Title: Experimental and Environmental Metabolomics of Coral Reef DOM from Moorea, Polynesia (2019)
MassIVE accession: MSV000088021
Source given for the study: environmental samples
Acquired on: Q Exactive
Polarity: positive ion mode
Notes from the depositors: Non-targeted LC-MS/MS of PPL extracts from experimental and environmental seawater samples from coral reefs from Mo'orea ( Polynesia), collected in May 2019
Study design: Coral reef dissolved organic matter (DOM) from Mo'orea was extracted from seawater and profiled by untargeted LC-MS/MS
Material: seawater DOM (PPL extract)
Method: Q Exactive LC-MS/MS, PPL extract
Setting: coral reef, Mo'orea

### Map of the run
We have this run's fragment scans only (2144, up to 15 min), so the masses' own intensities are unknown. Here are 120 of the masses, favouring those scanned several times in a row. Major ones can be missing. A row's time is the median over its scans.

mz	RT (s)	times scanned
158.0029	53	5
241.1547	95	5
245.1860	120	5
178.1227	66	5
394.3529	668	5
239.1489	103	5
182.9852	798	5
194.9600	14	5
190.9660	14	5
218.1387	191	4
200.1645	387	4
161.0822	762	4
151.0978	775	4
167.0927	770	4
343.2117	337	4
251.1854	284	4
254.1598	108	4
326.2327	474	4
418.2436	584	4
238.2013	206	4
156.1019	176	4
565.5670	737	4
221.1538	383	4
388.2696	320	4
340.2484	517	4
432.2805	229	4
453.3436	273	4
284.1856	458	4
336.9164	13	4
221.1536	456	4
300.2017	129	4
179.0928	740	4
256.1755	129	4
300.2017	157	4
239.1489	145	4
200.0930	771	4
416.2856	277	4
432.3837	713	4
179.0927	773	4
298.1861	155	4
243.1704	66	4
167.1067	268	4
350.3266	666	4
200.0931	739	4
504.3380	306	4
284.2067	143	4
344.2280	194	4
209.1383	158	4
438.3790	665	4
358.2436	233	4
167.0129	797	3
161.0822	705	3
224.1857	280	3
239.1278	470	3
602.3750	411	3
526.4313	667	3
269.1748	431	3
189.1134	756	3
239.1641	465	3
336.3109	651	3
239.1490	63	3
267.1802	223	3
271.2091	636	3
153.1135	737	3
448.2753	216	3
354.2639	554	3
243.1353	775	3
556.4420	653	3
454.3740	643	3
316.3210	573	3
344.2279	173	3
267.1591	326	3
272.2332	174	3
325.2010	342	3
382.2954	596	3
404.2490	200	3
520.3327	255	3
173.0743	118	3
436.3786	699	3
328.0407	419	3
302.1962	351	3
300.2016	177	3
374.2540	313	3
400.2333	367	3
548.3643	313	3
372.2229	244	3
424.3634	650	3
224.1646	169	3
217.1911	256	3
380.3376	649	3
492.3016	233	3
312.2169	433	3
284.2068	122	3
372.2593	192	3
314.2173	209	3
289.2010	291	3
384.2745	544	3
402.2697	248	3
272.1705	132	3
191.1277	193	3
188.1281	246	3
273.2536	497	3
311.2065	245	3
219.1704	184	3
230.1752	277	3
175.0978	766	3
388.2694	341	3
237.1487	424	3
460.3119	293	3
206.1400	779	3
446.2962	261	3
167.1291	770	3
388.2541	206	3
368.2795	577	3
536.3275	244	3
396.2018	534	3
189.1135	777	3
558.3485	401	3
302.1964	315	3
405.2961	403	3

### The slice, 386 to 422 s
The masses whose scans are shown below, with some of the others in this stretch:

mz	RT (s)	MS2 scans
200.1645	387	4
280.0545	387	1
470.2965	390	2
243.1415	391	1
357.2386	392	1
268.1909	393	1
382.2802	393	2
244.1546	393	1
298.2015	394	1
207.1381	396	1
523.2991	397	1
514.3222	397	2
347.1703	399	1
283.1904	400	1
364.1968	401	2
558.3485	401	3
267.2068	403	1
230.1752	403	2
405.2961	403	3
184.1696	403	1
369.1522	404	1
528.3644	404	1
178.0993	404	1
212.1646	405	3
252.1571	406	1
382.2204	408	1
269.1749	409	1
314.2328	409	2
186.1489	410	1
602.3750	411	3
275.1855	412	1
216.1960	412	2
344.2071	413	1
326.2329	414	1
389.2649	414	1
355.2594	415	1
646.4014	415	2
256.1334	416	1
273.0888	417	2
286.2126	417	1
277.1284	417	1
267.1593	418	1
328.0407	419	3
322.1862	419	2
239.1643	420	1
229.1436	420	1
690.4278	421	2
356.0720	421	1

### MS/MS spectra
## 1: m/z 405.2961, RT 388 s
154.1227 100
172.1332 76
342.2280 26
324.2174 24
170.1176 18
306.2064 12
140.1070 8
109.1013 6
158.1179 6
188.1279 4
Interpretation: Tentative composition C20H41N2O6+. Another ion of the same compound would help confirm this. Estimated probability 0.71.
Peak assignments: 342.2280 C18H32NO5+; 324.2174 C18H30NO4+; 306.2064 C18H28NO3+; 188.1279 C9H18NO3+; 172.1332 C9H18NO2+; 170.1176 C9H16NO2+; 158.1179 C8H16NO2+; 154.1227 C9H16NO+; 140.1070 C8H14NO+; 109.1013 C8H13+

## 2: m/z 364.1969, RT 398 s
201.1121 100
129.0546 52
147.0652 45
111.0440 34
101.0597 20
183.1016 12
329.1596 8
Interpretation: Tentatively 6-[4-(5-carboxypentanoyloxy)butoxy]-6-oxohexanoic acid, O=C(O)CCCCC(=O)OCCCCOC(=O)CCCCC(=O)O or a related isomer (C16H26O8, [M+NH4]+). Estimated probability 0.51.
Peak assignments: 329.1596 C16H25O7+ (loss of H2O + NH3); 201.1121 C10H17O4+; 183.1016 C10H15O3+; 147.0652 C6H11O4+; 129.0546 C6H9O3+; 111.0440 C6H7O2+; 101.0597 C5H9O2+
Candidates for C16H26O8 [M+NH4]+, with the chance of each: 6-[4-(5-carboxypentanoyloxy)butoxy]-6-oxohexanoic acid, O=C(O)CCCCC(=O)OCCCCOC(=O)CCCCC(=O)O (0.41); 6-[3-(5-carboxypentanoyloxy)butoxy]-6-oxohexanoic acid, CC(CCOC(=O)CCCCC(=O)O)OC(=O)CCCCC(=O)O (0.15); not listed (0.44)

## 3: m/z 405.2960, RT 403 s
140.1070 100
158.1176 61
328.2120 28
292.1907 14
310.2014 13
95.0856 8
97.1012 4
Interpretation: Likely formula C20H37NO6 ([M+NH4]+, ion C20H41N2O6+). Estimated probability 0.73.
Peak assignments: 328.2120 C17H30NO5+; 310.2014 C17H28NO4+; 292.1907 C17H26NO3+; 158.1176 C8H16NO2+; 140.1070 C8H14NO+; 97.1012 C7H13+; 95.0856 C7H11+

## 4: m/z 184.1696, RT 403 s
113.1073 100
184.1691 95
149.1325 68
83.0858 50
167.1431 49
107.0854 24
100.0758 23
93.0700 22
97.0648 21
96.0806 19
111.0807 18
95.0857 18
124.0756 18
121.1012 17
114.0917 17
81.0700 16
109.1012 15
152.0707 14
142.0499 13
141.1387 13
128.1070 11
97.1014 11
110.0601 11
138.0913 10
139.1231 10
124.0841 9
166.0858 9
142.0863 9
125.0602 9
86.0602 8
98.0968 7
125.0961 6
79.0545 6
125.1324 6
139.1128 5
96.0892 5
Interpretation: The ion is C11H22NO+. Estimated probability 1.00.
Peak assignments: 184.1691 precursor; 167.1431 C11H19O+ (loss of NH3); 149.1325 C11H17+ (loss of H2O + NH3); 139.1128 C9H15O+ (loss of C2H7N); 128.1070 C7H14NO+ (loss of C4H8); 125.1324 C9H17+ (loss of C2H5NO); 125.0961 C8H13O+ (loss of C3H9N); 121.1012 C9H13+; 114.0917 C6H12NO+ (loss of C5H10); 111.0807 C7H11O+ (loss of C4H11N); 109.1012 C8H13+ (loss of C3H9NO); 107.0854 C8H11+; 100.0758 C5H10NO+ (loss of C6H12); 98.0968 C6H12N+ (loss of C5H10O); 97.1014 C7H13+ (loss of C4H9NO); 97.0648 C6H9O+ (loss of C5H13N); 96.0806 C6H10N+ (loss of C5H12O); 95.0857 C7H11+ (loss of C4H11NO); 93.0700 C7H9+; 86.0602 C4H8NO+ (loss of C7H14); 83.0858 C6H11+; 81.0700 C6H9+; 79.0545 C6H7+
Candidates for C11H23NO2 [M+H-H2O]+, with the chance of each: 3-hydroxyundecanamide, CCCCCCCCC(O)CC(N)=O (0.05); not listed (0.95)

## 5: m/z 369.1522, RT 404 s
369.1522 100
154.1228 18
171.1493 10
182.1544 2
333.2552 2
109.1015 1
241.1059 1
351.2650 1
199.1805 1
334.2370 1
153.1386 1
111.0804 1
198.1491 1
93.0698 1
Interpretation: Comes out with scan 2, and together they fit one molecule, C16H26O8, as [M+NH4]+ there and [M+Na]+ here. So this ion is probably C16H26NaO8+.

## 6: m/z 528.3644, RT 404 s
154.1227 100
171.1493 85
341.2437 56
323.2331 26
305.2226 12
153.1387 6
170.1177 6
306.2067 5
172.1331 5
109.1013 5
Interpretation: Likely formula C27H49N3O7 ([M+H]+, ion C27H50N3O7+). A better scan would help confirm this. Estimated probability 0.80.
Peak assignments: 341.2437 C18H33N2O4+; 323.2331 C18H31N2O3+; 306.2067 C18H28NO3+; 305.2226 C18H29N2O2+; 172.1331 C9H18NO2+; 171.1493 C9H19N2O+; 170.1177 C9H16NO2+; 154.1227 C9H16NO+; 153.1387 C9H17N2+; 109.1013 C8H13+

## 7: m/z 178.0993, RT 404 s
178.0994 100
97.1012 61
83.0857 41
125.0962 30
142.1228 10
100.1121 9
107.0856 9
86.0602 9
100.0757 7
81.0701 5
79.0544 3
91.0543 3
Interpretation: [M+H]+ of C8H16ClNO; best candidate, uncertain: 8-chlorooctanamide, NC(=O)CCCCCCCCl. Estimated probability 0.64. Class: Fatty Acyls.
Peak assignments: 178.0994 precursor; 142.1228 C8H16NO+ (loss of HCl); 100.1121 C6H14N+ (loss of C2H3ClO); 100.0757 C5H10NO+ (loss of C3H7Cl); 97.1012 C7H13+ (loss of CH4ClNO); 86.0602 C4H8NO+ (loss of C4H9Cl); 83.0857 C6H11+ (loss of C2H6ClNO); 81.0701 C6H9+; 79.0544 C6H7+
Candidates for C8H16ClNO [M+H]+, with the chance of each: 8-chlorooctanamide, NC(=O)CCCCCCCCl (0.64); not listed (0.36)

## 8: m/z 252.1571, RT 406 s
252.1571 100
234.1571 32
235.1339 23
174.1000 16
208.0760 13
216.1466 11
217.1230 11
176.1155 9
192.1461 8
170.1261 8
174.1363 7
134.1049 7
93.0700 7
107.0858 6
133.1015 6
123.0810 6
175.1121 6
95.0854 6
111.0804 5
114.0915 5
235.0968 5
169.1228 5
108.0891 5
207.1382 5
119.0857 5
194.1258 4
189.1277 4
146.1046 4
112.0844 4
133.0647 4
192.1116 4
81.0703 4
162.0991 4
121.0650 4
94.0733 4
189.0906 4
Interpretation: The ion is C12H23NNaO3+. Another ion of the same compound would help confirm this.

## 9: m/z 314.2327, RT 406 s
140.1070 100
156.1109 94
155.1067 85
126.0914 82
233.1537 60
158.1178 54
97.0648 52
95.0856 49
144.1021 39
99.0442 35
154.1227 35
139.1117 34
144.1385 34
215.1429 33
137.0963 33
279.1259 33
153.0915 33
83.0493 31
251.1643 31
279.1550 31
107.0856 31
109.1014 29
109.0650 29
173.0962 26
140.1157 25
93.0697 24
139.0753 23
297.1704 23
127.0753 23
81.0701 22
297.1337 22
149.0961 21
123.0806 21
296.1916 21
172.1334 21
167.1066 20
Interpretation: The ion is C17H32NO4+. A better scan would help confirm this. Estimated probability 0.95.
Peak assignments: 251.1643 C15H23O3+; 233.1537 C15H21O2+; 215.1429 C15H19O+; 172.1334 C9H18NO2+; 167.1066 C10H15O2+; 158.1178 C8H16NO2+; 155.1067 C9H15O2+; 154.1227 C9H16NO+; 153.0915 C9H13O2+; 149.0961 C10H13O+; 144.1385 C8H18NO+; 144.1021 C7H14NO2+; 140.1070 C8H14NO+; 139.1117 C9H15O+; 139.0753 C8H11O2+; 137.0963 C9H13O+; 127.0753 C7H11O2+; 126.0914 C7H12NO+; 123.0806 C8H11O+; 109.1014 C8H13+; 109.0650 C7H9O+; 107.0856 C8H11+; 99.0442 C5H7O2+; 97.0648 C6H9O+; 95.0856 C7H11+; 93.0697 C7H9+; 83.0493 C5H7O+; 81.0701 C6H9+

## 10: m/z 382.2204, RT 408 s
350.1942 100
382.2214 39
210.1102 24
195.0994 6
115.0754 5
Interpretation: Tentative composition C18H33NNaO6+. Another ion of the same compound would help confirm this. Estimated probability 0.62.
Peak assignments: 382.2214 precursor; 350.1942 C17H29NNaO5+ (loss of CH4O); 210.1102 C9H17NNaO3+; 195.0994 C9H16NaO3+; 115.0754 C6H11O2+

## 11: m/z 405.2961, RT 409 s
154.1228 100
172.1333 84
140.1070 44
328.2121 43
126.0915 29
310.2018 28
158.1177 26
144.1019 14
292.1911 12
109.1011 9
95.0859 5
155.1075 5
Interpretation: Tentative composition C20H41N2O6+. Estimated probability 0.54.
Peak assignments: 328.2121 C17H30NO5+; 310.2018 C17H28NO4+; 292.1911 C17H26NO3+; 172.1333 C9H18NO2+; 158.1177 C8H16NO2+; 155.1075 C9H15O2+; 154.1228 C9H16NO+; 144.1019 C7H14NO2+; 140.1070 C8H14NO+; 126.0915 C7H12NO+; 109.1011 C8H13+; 95.0859 C7H11+

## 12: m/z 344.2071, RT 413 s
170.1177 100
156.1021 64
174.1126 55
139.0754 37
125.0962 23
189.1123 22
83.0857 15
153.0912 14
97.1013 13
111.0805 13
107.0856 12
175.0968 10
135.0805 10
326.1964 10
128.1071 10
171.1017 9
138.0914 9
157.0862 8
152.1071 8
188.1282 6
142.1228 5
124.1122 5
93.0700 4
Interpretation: Likely formula C17H29NO6 ([M+H]+, ion C17H30NO6+). Estimated probability 0.96.
Peak assignments: 326.1964 C17H28NO5+ (loss of H2O); 189.1123 C9H17O4+; 188.1282 C9H18NO3+; 175.0968 C8H15O4+; 174.1126 C8H16NO3+; 171.1017 C9H15O3+; 170.1177 C9H16NO2+; 157.0862 C8H13O3+; 156.1021 C8H14NO2+; 153.0912 C9H13O2+; 152.1071 C9H14NO+; 142.1228 C8H16NO+; 139.0754 C8H11O2+; 138.0914 C8H12NO+; 135.0805 C9H11O+; 128.1071 C7H14NO+; 125.0962 C8H13O+; 124.1122 C8H14N+; 111.0805 C7H11O+; 107.0856 C8H11+; 97.1013 C7H13+; 93.0700 C7H9+; 83.0857 C6H11+
Candidates for C17H29NO6 [M+H]+, with the chance of each: O=C(O)CCCCCCCC(=O)NC(=O)CCCCCCC(=O)O (in silico) (0.21); not listed (0.79)

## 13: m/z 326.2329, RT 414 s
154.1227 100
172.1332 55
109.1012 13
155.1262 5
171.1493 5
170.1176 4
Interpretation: The ion is C18H32NO4+. Estimated probability 1.00.
Peak assignments: 172.1332 C9H18NO2+; 170.1176 C9H16NO2+; 154.1227 C9H16NO+; 109.1012 C8H13+

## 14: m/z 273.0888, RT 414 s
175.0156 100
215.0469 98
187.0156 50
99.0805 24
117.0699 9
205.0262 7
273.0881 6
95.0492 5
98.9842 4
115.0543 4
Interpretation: Tentative composition C12H18O5P+. Estimated probability 0.78.
Peak assignments: 273.0881 precursor; 215.0469 C9H12O4P+ (loss of C3H6O); 205.0262 C7H10O5P+ (loss of C5H8); 187.0156 C7H8O4P+ (loss of C5H10O); 175.0156 C6H8O4P+ (loss of C6H10O); 117.0699 C9H9+; 115.0543 C9H7+; 99.0805 C6H11O+; 98.9842 H4O4P+; 95.0492 C6H7O+

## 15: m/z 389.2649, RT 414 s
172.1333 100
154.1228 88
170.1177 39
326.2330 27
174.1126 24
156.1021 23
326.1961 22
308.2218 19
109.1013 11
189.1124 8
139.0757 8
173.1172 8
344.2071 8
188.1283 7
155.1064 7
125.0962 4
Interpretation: Likely formula C19H33NO6 ([M+NH4]+, ion C19H37N2O6+). Estimated probability 0.83.
Peak assignments: 344.2071 C17H30NO6+ (loss of C2H7N); 326.2330 C18H32NO4+ (loss of CH5NO2); 326.1961 C17H28NO5+; 308.2218 C18H30NO3+; 189.1124 C9H17O4+; 188.1283 C9H18NO3+; 174.1126 C8H16NO3+; 173.1172 C9H17O3+; 172.1333 C9H18NO2+; 170.1177 C9H16NO2+; 156.1021 C8H14NO2+; 155.1064 C9H15O2+; 154.1228 C9H16NO+; 139.0757 C8H11O2+; 125.0962 C8H13O+; 109.1013 C8H13+

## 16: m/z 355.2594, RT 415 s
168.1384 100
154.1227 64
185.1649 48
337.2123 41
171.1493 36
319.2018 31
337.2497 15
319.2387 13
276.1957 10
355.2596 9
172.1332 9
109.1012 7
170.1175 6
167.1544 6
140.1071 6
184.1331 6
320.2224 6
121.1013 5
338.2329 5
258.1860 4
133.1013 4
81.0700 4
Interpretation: Likely formula C19H34N2O4 ([M+H]+, ion C19H35N2O4+). Estimated probability 0.84.
Peak assignments: 355.2596 precursor; 338.2329 C19H32NO4+ (loss of NH3); 337.2497 C19H33N2O3+ (loss of H2O); 320.2224 C19H30NO3+ (loss of H2O + NH3); 319.2387 C19H31N2O2+ (loss of 2 H2O); 276.1957 C17H26NO2+; 258.1860 C17H24NO+; 185.1649 C10H21N2O+; 184.1331 C10H18NO2+; 172.1332 C9H18NO2+; 171.1493 C9H19N2O+; 170.1175 C9H16NO2+; 168.1384 C10H18NO+; 167.1544 C10H19N2+; 154.1227 C9H16NO+; 140.1071 C8H14NO+; 133.1013 C10H13+; 121.1013 C9H13+; 109.1012 C8H13+; 81.0700 C6H9+

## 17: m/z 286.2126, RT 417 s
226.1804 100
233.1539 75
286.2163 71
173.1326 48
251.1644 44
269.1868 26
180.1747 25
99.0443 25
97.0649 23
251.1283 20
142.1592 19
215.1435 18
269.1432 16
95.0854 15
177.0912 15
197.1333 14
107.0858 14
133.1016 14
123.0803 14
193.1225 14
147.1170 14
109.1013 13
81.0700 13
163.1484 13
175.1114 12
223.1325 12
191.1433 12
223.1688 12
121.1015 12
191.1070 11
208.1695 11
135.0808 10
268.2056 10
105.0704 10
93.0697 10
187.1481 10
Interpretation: Mass differences fit NH3 to 269.1868. Small ions: 163.1484 C12H19+, 147.1170 C11H15+, 142.1592 C9H20N+, 135.0808 C9H11O+, 133.1016 C10H13+, 123.0803 C8H11O+, 121.1015 C9H13+, 109.1013 C8H13+, 107.0858 C8H11+, 99.0443 C5H7O2+, 97.0649 C6H9O+, 95.0854 C7H11+, 93.0697 C7H9+, 81.0700 C6H9+. Formula: undetermined. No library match.

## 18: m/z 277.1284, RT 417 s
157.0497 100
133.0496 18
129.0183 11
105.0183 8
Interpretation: Level 2: Triethyl citrate | C12H20O7 | [M+H]+ | OC(CC(=O)OCC)(CC(=O)OCC)C(=O)OCC.
Peak assignments: 157.0497 C7H9O4+; 133.0496 C5H9O4+; 129.0183 C5H5O4+; 105.0183 C3H5O4+

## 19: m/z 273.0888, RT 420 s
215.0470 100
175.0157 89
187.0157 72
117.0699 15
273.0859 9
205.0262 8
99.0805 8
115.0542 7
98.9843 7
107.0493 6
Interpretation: Tentative composition C12H18O5P+. Estimated probability 0.78.
Peak assignments: 273.0859 precursor; 215.0470 C9H12O4P+ (loss of C3H6O); 205.0262 C7H10O5P+ (loss of C5H8); 187.0157 C7H8O4P+ (loss of C5H10O); 175.0157 C6H8O4P+ (loss of C6H10O); 117.0699 C9H9+; 115.0542 C9H7+; 107.0493 C7H7O+; 99.0805 C6H11O+; 98.9843 H4O4P+

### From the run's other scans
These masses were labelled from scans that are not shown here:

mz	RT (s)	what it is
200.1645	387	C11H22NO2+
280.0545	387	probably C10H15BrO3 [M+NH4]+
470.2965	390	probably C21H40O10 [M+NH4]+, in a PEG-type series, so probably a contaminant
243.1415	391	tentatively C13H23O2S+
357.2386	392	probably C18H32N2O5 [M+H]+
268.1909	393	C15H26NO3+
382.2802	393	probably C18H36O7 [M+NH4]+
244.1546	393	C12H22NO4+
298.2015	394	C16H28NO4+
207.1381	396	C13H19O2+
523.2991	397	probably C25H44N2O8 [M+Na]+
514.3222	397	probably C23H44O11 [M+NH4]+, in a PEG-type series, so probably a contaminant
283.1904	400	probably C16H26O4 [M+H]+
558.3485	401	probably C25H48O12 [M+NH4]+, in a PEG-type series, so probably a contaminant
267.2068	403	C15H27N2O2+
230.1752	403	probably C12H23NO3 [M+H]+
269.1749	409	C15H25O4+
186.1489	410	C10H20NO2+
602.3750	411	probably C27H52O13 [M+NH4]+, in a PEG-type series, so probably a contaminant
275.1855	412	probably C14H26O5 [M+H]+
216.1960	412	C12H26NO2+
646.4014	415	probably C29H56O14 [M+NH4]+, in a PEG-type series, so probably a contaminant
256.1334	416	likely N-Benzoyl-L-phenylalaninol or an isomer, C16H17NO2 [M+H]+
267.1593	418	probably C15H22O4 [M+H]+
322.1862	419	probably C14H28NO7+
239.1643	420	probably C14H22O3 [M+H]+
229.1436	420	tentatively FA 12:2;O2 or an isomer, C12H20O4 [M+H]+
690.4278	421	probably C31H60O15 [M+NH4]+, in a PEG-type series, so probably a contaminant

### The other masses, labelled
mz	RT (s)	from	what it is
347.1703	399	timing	probably [M+H]+ of the molecule that gives 364.1968 (C16H26O8), usually a lab contaminant
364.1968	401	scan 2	tentatively 6-[4-(5-carboxypentanoyloxy)butoxy]-6-oxohexanoic acid or an isomer, C16H26O8 [M+NH4]+, usually a lab contaminant
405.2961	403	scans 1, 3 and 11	probably C20H37NO6 [M+NH4]+
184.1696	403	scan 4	C11H22NO+
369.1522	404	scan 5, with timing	probably [M+Na]+ of the molecule that gives 364.1968 (C16H26O8), usually a lab contaminant
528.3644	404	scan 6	probably C27H49N3O7 [M+H]+
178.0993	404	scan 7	tentatively 8-chlorooctanamide, C8H16ClNO [M+H]+
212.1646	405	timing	probably [M+H-H2O]+ of the molecule that gives 230.1752 (C12H23NO3)
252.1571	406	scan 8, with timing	probably [M+Na]+ of the molecule that gives 230.1752 (C12H23NO3)
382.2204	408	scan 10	tentatively C18H33NNaO6+
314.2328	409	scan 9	probably C17H32NO4+
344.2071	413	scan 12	probably C17H29NO6 [M+H]+
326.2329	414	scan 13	C18H32NO4+
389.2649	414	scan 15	probably C19H33NO6 [M+NH4]+
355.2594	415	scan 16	probably C19H34N2O4 [M+H]+
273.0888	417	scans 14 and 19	tentatively C12H18O5P+
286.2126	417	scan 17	unassigned
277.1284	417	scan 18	putatively Triethyl citrate, C12H20O7 [M+H]+, usually a lab contaminant
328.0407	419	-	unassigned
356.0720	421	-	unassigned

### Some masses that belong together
- At 401 s, 3 masses probably come from one molecule, tentatively 6-[4-(5-carboxypentanoyloxy)butoxy]-6-oxohexanoic acid or an isomer (C16H26O8), usually a lab contaminant: 364.1968 [M+NH4]+, 347.1703 [M+H]+ and 369.1522 [M+Na]+.
- At 403 s, 3 masses probably come from one molecule, C12H23NO3: 230.1752 [M+H]+, 252.1571 [M+Na]+ and 212.1646 [M+H-H2O]+.